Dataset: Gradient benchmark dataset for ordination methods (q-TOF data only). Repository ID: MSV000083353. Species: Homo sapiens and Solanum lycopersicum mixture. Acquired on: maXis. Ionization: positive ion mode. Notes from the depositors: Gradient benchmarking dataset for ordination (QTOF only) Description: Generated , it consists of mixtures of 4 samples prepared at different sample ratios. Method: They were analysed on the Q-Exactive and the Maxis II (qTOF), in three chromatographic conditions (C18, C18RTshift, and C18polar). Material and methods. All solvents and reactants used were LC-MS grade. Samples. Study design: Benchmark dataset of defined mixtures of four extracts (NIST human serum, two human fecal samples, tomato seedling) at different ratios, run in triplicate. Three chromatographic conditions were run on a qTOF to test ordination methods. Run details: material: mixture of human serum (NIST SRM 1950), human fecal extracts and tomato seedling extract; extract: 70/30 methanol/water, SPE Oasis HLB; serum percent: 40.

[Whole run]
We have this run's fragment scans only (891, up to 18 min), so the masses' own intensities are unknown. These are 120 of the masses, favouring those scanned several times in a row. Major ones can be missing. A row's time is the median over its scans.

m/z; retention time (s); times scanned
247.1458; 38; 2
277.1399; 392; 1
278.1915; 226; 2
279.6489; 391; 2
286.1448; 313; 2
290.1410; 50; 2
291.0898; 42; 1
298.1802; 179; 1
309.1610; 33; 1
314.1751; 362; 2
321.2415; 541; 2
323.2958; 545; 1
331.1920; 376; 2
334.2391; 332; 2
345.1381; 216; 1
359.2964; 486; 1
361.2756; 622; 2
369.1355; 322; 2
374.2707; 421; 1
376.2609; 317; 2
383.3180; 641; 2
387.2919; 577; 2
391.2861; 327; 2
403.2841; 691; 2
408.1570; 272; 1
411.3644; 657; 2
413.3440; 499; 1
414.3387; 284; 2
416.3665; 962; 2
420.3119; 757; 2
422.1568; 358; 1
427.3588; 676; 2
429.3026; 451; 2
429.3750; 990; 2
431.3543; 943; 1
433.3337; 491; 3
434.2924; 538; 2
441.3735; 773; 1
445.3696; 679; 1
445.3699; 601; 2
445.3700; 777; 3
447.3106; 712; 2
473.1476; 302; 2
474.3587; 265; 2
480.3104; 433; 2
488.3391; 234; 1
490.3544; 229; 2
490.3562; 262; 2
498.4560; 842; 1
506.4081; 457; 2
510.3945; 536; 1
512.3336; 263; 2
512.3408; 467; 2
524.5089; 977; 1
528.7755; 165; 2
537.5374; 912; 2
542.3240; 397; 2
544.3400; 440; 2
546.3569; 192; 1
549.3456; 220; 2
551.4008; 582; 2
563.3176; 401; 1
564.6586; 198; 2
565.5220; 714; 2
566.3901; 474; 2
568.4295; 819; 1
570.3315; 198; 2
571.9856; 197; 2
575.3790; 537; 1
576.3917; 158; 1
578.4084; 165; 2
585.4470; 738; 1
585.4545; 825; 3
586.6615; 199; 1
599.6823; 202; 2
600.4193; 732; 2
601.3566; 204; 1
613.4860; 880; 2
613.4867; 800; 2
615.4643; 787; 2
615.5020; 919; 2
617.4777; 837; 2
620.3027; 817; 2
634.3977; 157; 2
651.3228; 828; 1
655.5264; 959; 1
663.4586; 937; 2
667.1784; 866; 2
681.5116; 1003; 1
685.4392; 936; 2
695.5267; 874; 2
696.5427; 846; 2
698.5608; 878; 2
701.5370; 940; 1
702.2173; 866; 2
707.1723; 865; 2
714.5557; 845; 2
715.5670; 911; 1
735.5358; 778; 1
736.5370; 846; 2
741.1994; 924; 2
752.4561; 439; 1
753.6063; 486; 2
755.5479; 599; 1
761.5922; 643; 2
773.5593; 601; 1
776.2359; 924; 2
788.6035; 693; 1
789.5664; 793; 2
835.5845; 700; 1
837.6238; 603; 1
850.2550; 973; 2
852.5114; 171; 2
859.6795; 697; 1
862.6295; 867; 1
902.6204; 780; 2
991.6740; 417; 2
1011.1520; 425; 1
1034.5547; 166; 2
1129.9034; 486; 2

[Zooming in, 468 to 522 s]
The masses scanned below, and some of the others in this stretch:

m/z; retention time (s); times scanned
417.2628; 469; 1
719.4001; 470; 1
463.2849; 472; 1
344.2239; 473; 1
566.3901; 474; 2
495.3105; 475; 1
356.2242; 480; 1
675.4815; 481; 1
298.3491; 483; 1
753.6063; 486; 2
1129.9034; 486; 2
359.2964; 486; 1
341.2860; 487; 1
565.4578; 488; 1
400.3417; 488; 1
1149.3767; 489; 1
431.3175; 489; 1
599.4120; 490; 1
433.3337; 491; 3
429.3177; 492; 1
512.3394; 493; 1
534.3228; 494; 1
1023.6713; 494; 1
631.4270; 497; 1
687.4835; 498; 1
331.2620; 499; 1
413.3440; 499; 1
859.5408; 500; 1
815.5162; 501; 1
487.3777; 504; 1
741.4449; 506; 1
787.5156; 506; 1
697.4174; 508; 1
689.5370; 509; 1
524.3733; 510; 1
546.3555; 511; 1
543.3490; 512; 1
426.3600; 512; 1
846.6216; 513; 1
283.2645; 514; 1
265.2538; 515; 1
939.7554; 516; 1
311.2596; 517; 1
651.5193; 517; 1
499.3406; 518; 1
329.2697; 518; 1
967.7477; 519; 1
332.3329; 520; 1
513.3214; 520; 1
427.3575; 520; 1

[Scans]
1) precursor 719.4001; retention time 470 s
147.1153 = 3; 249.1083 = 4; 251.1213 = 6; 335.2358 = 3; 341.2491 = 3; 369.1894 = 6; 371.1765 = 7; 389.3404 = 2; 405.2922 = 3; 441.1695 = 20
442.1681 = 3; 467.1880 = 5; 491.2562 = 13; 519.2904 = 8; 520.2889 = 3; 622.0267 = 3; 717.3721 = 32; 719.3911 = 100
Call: Ion C40H48FN10O2+; neutral C40H47FN10O2, RDBE 22; structure open.
Peaks:
- 719.3911 C40H48FN10O2+ precursor
- 520.2889 C30H34N9+
- 405.2922 C29H38F+
- 371.1765 C29H23+
- 341.2491 C13H29N10O+
- 251.1213 C18H16F+
- 249.1083 C10H13N6O2+
- 147.1153 C11H15+

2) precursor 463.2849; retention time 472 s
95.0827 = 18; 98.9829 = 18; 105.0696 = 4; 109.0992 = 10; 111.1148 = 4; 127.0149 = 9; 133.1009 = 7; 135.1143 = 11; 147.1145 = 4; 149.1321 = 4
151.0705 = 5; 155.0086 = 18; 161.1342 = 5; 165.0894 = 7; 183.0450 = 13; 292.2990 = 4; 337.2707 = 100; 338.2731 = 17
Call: [M+H]+ of C23H43O7P; a weak lead is CCCCCC=CCC=CCCCCCCCC(=O)OCC(O)COP(=O)(O)OCC or something close to it. (p = 0.52). Class: Glycerophospholipids.
Peaks:
- 337.2707 C21H37O3+
- 165.0894 C10H13O2+
- 133.1009 C10H13+
- 127.0149 C2H8O4P+
- 105.0696 C8H9+
- 98.9829 H4O4P+
Ranked candidates for C23H43O7P [M+H]+:
- CCCCCC=CCC=CCCCCCCCC(=O)OCC(O)COP(=O)(O)OCC (23%)
- CCCCCC=CCC=CCCCCCCCC(=O)OC(CO)COP(=O)(O)OCC (in silico) (5%)
- none of these (72%)

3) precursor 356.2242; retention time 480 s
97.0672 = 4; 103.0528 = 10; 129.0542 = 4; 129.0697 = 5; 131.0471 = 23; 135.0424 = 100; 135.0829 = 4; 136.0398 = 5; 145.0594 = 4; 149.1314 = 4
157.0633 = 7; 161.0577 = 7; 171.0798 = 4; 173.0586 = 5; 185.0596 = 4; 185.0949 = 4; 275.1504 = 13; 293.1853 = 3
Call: Ion formula C22H30NO3+; adduct and structure open. A better scan would help confirm this. Some main peaks are unassigned, so the spectrum may be mixed.

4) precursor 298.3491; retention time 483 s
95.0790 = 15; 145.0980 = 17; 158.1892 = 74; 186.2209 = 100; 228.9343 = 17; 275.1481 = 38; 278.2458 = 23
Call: Ion formula C20H44N+; adduct and structure open. (p = 0.92). Class: Organonitrogen compounds.
Peaks:
- 186.2209 C12H28N+
- 158.1892 C10H24N+

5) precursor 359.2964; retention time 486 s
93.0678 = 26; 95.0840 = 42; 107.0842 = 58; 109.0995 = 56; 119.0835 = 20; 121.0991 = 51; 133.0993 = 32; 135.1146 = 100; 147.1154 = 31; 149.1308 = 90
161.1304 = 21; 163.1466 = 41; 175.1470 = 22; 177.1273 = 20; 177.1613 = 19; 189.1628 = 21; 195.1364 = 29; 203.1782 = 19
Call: Ion formula C24H39O2+; adduct and structure open. Another ion of the same compound would help confirm this. Some main peaks are unassigned, so the spectrum may be mixed.

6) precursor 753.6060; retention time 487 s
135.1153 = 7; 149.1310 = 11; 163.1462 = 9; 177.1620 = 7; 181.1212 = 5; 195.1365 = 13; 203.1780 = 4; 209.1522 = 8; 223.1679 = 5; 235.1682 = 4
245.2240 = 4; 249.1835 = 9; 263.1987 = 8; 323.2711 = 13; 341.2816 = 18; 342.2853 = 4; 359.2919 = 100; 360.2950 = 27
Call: Ion formula C48H81O6+; adduct and structure open. (p = 1.00). Class: Steroids and steroid derivatives.
Peaks:
- 359.2919 C24H39O2+
- 341.2816 C24H37O+
- 323.2711 C24H35+
- 263.1987 C17H27O2+
- 249.1835 C16H25O2+
- 235.1682 C15H23O2+
- 223.1679 C14H23O2+
- 209.1522 C13H21O2+
- 203.1780 C15H23+
- 195.1365 C12H19O2+
- 181.1212 C11H17O2+
- 149.1310 C11H17+
- 135.1153 C10H15+

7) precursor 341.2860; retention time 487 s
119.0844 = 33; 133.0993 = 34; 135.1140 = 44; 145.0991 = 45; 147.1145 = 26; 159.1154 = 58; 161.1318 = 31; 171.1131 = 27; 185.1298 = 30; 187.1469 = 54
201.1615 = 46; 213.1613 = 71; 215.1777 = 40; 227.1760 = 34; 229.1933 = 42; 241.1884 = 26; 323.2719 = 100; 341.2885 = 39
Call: Ion formula C24H37O+; adduct and structure open. A better scan would help confirm this. Some main peaks are unassigned, so the spectrum may be mixed.

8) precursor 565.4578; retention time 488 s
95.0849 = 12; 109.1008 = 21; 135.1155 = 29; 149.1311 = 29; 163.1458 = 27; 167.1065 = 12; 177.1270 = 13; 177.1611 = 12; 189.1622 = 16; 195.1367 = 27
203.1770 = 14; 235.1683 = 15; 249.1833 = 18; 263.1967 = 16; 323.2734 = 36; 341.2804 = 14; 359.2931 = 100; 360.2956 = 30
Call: Fragments with one fitting formula: 149.1311 C11H17+, 135.1155 C10H15+, 109.1008 C8H13+, 95.0849 C7H11+. No formula scored well. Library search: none.

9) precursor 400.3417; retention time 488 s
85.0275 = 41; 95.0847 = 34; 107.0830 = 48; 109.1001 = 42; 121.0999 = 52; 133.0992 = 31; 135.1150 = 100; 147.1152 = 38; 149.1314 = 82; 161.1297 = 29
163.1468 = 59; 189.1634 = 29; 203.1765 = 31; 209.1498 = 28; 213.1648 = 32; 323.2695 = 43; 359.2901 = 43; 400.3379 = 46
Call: Best ion formula, uncertain: C23H46NO4+. A better scan would help confirm this. Some main peaks are unassigned, so the spectrum may be mixed.

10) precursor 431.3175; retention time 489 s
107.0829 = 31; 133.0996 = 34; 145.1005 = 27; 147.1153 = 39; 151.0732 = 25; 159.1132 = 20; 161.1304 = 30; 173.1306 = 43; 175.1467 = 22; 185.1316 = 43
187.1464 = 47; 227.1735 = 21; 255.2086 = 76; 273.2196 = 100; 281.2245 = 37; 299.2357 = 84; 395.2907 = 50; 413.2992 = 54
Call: [M+H]+ of C27H42O4; a weak lead is Hecogenin, CC1CCC2(OC1)OC1CC3C4CCC5CC(O)CCC5(C)C4CC(=O)C3(C)C1C2C or something close to it. (p = 0.64). Class: Steroids and steroid derivatives.
Peaks:
- 395.2907 C27H39O2+ loss of 2 H2O
- 299.2357 C21H31O+
- 281.2245 C21H29+
- 273.2196 C19H29O+
- 255.2086 C19H27+
- 187.1464 C14H19+
- 185.1316 C14H17+
- 175.1467 C13H19+
- 147.1153 C11H15+
- 145.1005 C11H13+
Ranked candidates for C27H42O4 [M+H]+:
- Hecogenin, CC1CCC2(OC1)OC1CC3C4CCC5CC(O)CCC5(C)C4CC(=O)C3(C)C1C2C (12%)
- CC1CCC2(OC1)OC1CC3C4CCC5CCCCC5(C)C4CC(=O)C3(C)C1C2CO (11%)
- CC1CCC2(OC1)OC1CC3C4CCC5CC(=O)CCC5(C)C4CCC3(C)C1C2(C)O (in silico) (3%)
- none of these (74%)

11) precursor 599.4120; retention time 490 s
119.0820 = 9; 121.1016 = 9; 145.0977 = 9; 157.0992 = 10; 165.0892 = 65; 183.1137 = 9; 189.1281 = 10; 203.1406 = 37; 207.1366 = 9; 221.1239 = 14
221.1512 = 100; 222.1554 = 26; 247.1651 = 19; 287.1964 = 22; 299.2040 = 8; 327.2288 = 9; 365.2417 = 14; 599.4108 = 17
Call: Fragments with one fitting formula: 121.1016 C9H13+. No formula scored well. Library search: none.

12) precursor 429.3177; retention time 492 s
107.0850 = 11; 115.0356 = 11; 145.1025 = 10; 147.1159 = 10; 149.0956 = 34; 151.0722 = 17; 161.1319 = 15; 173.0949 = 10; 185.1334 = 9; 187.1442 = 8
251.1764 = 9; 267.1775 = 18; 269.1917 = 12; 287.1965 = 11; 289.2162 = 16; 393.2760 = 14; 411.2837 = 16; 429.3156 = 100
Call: Fragments with one fitting formula: 161.1319 C12H17+, 149.0956 C10H13O+, 147.1159 C11H15+, 107.0850 C8H11+. No formula scored well. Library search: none.

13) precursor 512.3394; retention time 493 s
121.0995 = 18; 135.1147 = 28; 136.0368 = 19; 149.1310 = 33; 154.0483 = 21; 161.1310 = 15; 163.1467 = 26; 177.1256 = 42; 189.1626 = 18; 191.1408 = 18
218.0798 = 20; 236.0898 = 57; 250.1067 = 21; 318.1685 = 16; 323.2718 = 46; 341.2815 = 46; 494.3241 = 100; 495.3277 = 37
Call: Ion C31H46NO5+, likely [M+H]+ of C31H45NO5; structure open. (p = 0.98). Class: Steroids and steroid derivatives.
Peaks:
- 494.3241 C31H44NO4+ loss of H2O
- 341.2815 C24H37O+
- 323.2718 C24H35+
- 318.1685 C18H24NO4+
- 250.1067 C13H16NO4+
- 236.0898 C12H14NO4+
- 218.0798 C12H12NO3+
- 189.1626 C14H21+
- 163.1467 C12H19+
- 161.1310 C12H17+
- 154.0483 C7H8NO3+
- 149.1310 C11H17+
Ranked candidates for C31H45NO5 [M+H]+:
- CC(CCC(=O)Nc1ccc(O)c(C(=O)O)c1)C1CCC2C3CCC4CC(O)CCC4(C)C3CCC12C (in silico) (20%)
- CC(CCC(=O)Nc1ccc(O)c(C(=O)O)c1)C1CCC2C3C(O)CC4CCCCC4(C)C3CCC12C (5%)
- none of these (75%)

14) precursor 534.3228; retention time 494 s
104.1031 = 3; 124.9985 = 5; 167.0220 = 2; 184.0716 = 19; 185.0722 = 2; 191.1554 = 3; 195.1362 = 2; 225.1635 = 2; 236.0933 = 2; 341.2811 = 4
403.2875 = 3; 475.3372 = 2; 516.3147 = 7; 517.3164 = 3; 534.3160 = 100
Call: Appears at about the same time as scan 13, and together they fit one molecule, C31H45NO5, as [M+H]+ there and [M+Na]+ here. Without that clue: Probably PC 18:2, C26H48NO8P, as [M+H]+. (p = 0.87).
Peaks:
- 534.3160 C26H49NO8P+ precursor
- 341.2811 C24H37O+
- 225.1635 C17H21+
- 195.1362 C12H19O2+
- 184.0716 C5H15NO4P+
- 124.9985 C2H6O4P+

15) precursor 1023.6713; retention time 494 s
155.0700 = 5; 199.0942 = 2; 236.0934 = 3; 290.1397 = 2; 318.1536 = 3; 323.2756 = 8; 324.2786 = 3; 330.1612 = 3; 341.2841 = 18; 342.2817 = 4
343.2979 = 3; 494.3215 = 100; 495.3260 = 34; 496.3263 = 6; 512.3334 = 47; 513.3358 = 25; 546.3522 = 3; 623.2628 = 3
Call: Comes out with scan 13, and the two masses fit one molecule, C31H45NO5, as [M+H]+ there and [2M+H]+ here. The ion is then C62H91N2O10+.
Peaks:
- 512.3334 C31H46NO5+
- 494.3215 C28H46O7+•
- 341.2841 C24H37O+
- 155.0700 C8H11O3+
Ranked candidates for C31H45NO5 [2M+H]+:
- CC(CCC(=O)Nc1ccc(O)c(C(=O)O)c1)C1CCC2C3CCC4CC(O)CCC4(C)C3CCC12C (in silico) (19%)
- none of these (81%)

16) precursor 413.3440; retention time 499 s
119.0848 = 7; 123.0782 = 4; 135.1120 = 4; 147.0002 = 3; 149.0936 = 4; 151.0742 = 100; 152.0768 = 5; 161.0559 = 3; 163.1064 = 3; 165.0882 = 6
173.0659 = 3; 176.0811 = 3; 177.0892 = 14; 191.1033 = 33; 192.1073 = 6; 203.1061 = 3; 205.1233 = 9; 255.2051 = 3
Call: Ion C28H45O2+, likely [M+H]+ of C28H44O2; structure open. (p = 0.76). Class: Prenol lipids. A better scan would help confirm this.
Peaks:
- 151.0742 C9H11O2+
- 119.0848 C9H11+
Ranked candidates for C28H44O2 [M+H]+:
- CC(C)=CCCC(C)CCCC(C)=CCCC1(C)CCc2cc(O)c(C)c(C)c2O1 (33%)
- CC(=CCCC1(C)CCc2c(C)c(O)cc(C)c2O1)CCC=C(C)CCCC(C)C (17%)
- none of these (50%)

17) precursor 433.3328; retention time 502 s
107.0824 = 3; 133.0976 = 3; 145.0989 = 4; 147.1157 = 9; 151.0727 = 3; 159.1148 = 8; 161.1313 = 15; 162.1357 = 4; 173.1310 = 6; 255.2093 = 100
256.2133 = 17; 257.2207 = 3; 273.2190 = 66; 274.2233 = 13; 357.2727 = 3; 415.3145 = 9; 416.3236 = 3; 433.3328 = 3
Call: Ion formula C27H45O4+; adduct and structure open. A better scan would help confirm this. (p = 0.95).
Peaks:
- 433.3328 C27H45O4+ precursor
- 273.2190 C19H29O+
- 255.2093 C19H27+
- 173.1310 C13H17+
- 161.1313 C12H17+
- 147.1157 C11H15+
Ranked candidates for C27H44O4 [M+H]+:
- Gitogenin, CC1CCC2(OC1)OC1CC3C4CCC5CC(O)C(O)CC5(C)C4CCC3(C)C1C2C (22%)
- Chlorogenin, CC1CCC2(OC1)OC1CC3C4CC(O)C5CC(O)CCC5(C)C4CCC3(C)C1C2C (14%)
- 5beta-spirostan-1beta,3alpha-diol, CC1CCC2(OC1)OC1CC3C4CCC5CC(O)CC(O)C5(C)C4CCC3(C)C1C2C (5%)
- Rockogenin, CC1CCC2(OC1)OC1CC3C4CCC5CC(O)CCC5(C)C4CC(O)C3(C)C1C2C (4%)
- none of these (55%)

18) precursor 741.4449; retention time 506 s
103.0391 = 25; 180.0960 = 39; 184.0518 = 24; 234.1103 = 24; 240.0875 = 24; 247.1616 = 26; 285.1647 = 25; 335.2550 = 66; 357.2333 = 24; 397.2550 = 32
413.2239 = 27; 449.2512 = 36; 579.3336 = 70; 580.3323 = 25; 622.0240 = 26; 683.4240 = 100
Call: Best ion formula, uncertain: C37H66NaO13+. Another ion of the same compound would help confirm this.

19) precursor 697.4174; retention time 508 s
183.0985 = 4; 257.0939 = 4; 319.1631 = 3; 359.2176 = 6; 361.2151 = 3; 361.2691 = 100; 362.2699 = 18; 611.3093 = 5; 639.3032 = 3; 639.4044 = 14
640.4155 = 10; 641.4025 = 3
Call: Ion C35H62NaO12+, likely [M+Na]+ of C35H62O12; structure open. Another ion of the same compound would help confirm this. (p = 0.81).
Peaks:
- 361.2691 C21H38NaO3+
- 359.2176 C20H32NaO4+
- 183.0985 C8H16NaO3+

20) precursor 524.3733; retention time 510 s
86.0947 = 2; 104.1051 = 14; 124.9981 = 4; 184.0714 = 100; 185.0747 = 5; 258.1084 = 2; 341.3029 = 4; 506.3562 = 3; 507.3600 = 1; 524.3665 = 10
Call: lysophosphatidylcholine; LPC 18:0; C26H54NO7P; [M+H]+.
Peaks:
- 524.3665 C26H55NO7P+ precursor

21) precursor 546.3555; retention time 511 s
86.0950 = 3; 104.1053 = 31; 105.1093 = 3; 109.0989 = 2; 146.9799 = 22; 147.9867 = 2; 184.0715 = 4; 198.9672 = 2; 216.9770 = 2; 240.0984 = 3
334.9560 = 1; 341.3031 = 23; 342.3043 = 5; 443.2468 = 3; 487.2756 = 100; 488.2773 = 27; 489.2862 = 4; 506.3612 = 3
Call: Comes out with scan 20, and the two masses fit one molecule, C26H54NO7P, as [M+H]+ there and [M+Na]+ here. LPC 18:0, C26H54NO7P, [M+Na]+ (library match). (lysophosphatidylcholine).
Peaks:
- 487.2756 C23H45NaO7P+ loss of C3H9N
- 341.3031 C21H41O3+

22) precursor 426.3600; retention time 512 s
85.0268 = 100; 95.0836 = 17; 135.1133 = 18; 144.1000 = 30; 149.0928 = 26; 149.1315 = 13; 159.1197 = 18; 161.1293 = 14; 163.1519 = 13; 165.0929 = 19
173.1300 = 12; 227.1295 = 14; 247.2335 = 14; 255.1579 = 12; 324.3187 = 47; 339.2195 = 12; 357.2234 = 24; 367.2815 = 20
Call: Lipid: CAR 18:1 (C25H47NO4, [M+H]+).
Peaks:
- 367.2815 C22H39O4+ loss of C3H9N
- 255.1579 C14H23O4+
- 149.1315 C11H17+

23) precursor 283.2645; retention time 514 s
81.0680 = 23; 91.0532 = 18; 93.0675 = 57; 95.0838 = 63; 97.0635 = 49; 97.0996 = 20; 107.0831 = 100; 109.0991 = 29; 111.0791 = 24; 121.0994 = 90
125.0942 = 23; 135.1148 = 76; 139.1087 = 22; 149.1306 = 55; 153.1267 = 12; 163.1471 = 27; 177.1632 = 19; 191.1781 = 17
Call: Best ion formula, uncertain: C18H35O2+. Another ion of the same compound would help confirm this. Some main peaks are unassigned, so the spectrum may be mixed.

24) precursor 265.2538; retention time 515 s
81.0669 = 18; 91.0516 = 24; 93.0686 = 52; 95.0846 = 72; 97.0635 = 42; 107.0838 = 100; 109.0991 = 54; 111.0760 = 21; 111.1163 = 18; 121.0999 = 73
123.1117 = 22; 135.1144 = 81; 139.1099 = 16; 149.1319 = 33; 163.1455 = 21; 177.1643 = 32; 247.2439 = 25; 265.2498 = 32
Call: Ion formula C18H33O+; adduct and structure open. A better scan would help confirm this. Some main peaks are unassigned, so the spectrum may be mixed.

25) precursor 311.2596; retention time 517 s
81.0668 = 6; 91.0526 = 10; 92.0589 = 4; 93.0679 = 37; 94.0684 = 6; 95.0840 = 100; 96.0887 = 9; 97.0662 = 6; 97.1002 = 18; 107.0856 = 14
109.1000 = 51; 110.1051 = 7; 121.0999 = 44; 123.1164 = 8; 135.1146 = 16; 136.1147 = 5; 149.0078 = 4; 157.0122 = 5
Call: Ion formula C19H35O3+; adduct and structure open. Another ion of the same compound would help confirm this. Some main peaks are unassigned, so the spectrum may be mixed.

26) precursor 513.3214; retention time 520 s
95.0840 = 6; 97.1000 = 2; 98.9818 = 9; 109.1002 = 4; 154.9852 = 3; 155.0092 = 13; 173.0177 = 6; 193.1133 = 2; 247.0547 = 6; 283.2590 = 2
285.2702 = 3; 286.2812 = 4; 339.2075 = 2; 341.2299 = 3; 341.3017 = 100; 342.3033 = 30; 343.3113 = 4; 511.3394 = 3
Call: Ion formula C24H50O9P+; adduct and structure open. A better scan would help confirm this.

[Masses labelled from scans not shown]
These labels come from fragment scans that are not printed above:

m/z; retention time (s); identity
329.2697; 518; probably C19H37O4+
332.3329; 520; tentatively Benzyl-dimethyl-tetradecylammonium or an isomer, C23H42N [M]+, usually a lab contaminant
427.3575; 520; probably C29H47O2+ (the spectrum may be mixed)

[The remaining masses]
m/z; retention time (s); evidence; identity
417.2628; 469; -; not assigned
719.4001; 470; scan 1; C40H48FN10O2+
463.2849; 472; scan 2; tentatively CCCCCC=CCC=CCCCCCCCC(=O)OCC(O)COP(=O)(O)OCC or an isomer, C23H43O7P [M+H]+
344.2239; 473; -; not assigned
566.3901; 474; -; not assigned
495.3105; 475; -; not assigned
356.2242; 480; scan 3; probably C22H30NO3+ (the spectrum may be mixed)
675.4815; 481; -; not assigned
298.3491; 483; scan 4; C20H44N+
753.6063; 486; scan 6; C48H81O6+
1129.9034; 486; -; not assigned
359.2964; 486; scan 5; probably C24H39O2+ (the spectrum may be mixed)
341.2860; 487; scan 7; probably C24H37O+ (the spectrum may be mixed)
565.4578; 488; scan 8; not assigned
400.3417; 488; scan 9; tentatively C23H46NO4+ (the spectrum may be mixed)
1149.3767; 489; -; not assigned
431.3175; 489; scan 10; tentatively Hecogenin or an isomer, C27H42O4 [M+H]+
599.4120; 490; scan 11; not assigned
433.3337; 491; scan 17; probably C27H45O4+
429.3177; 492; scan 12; not assigned
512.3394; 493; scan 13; probably C31H45NO5 [M+H]+
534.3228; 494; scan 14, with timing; likely PC 18:2, C26H48NO8P [M+H]+, though it may just be [M+Na]+ of the molecule that gives 512.3394 (C31H45NO5)
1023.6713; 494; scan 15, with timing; probably [2M+H]+ of the molecule that gives 512.3394 (C31H45NO5)
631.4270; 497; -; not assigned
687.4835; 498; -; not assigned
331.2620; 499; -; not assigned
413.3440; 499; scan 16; probably C28H44O2 [M+H]+
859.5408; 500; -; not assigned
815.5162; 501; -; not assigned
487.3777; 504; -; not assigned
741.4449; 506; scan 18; tentatively C37H66NaO13+
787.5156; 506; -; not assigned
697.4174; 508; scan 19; probably C35H62O12 [M+Na]+
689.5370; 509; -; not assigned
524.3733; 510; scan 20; LPC 18:0, C26H54NO7P [M+H]+
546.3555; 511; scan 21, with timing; probably [M+Na]+ of the molecule that gives 524.3733 (LPC 18:0)
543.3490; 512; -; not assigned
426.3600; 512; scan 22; CAR 18:1, C25H47NO4 [M+H]+
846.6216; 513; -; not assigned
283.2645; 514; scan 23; tentatively C18H35O2+ (the spectrum may be mixed)
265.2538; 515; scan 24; probably C18H33O+ (the spectrum may be mixed)
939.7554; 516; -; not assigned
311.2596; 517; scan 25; probably C19H35O3+ (the spectrum may be mixed)
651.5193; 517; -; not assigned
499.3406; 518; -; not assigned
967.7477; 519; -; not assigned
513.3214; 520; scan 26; probably C24H50O9P+

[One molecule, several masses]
- At 493 s, 2 masses probably come from one molecule, C31H45NO5: 512.3394 [M+H]+ and 1023.6713 [2M+H]+.
- At 510 s, 2 masses probably come from one molecule, LPC 18:0 (C26H54NO7P): 524.3733 [M+H]+ and 546.3555 [M+Na]+.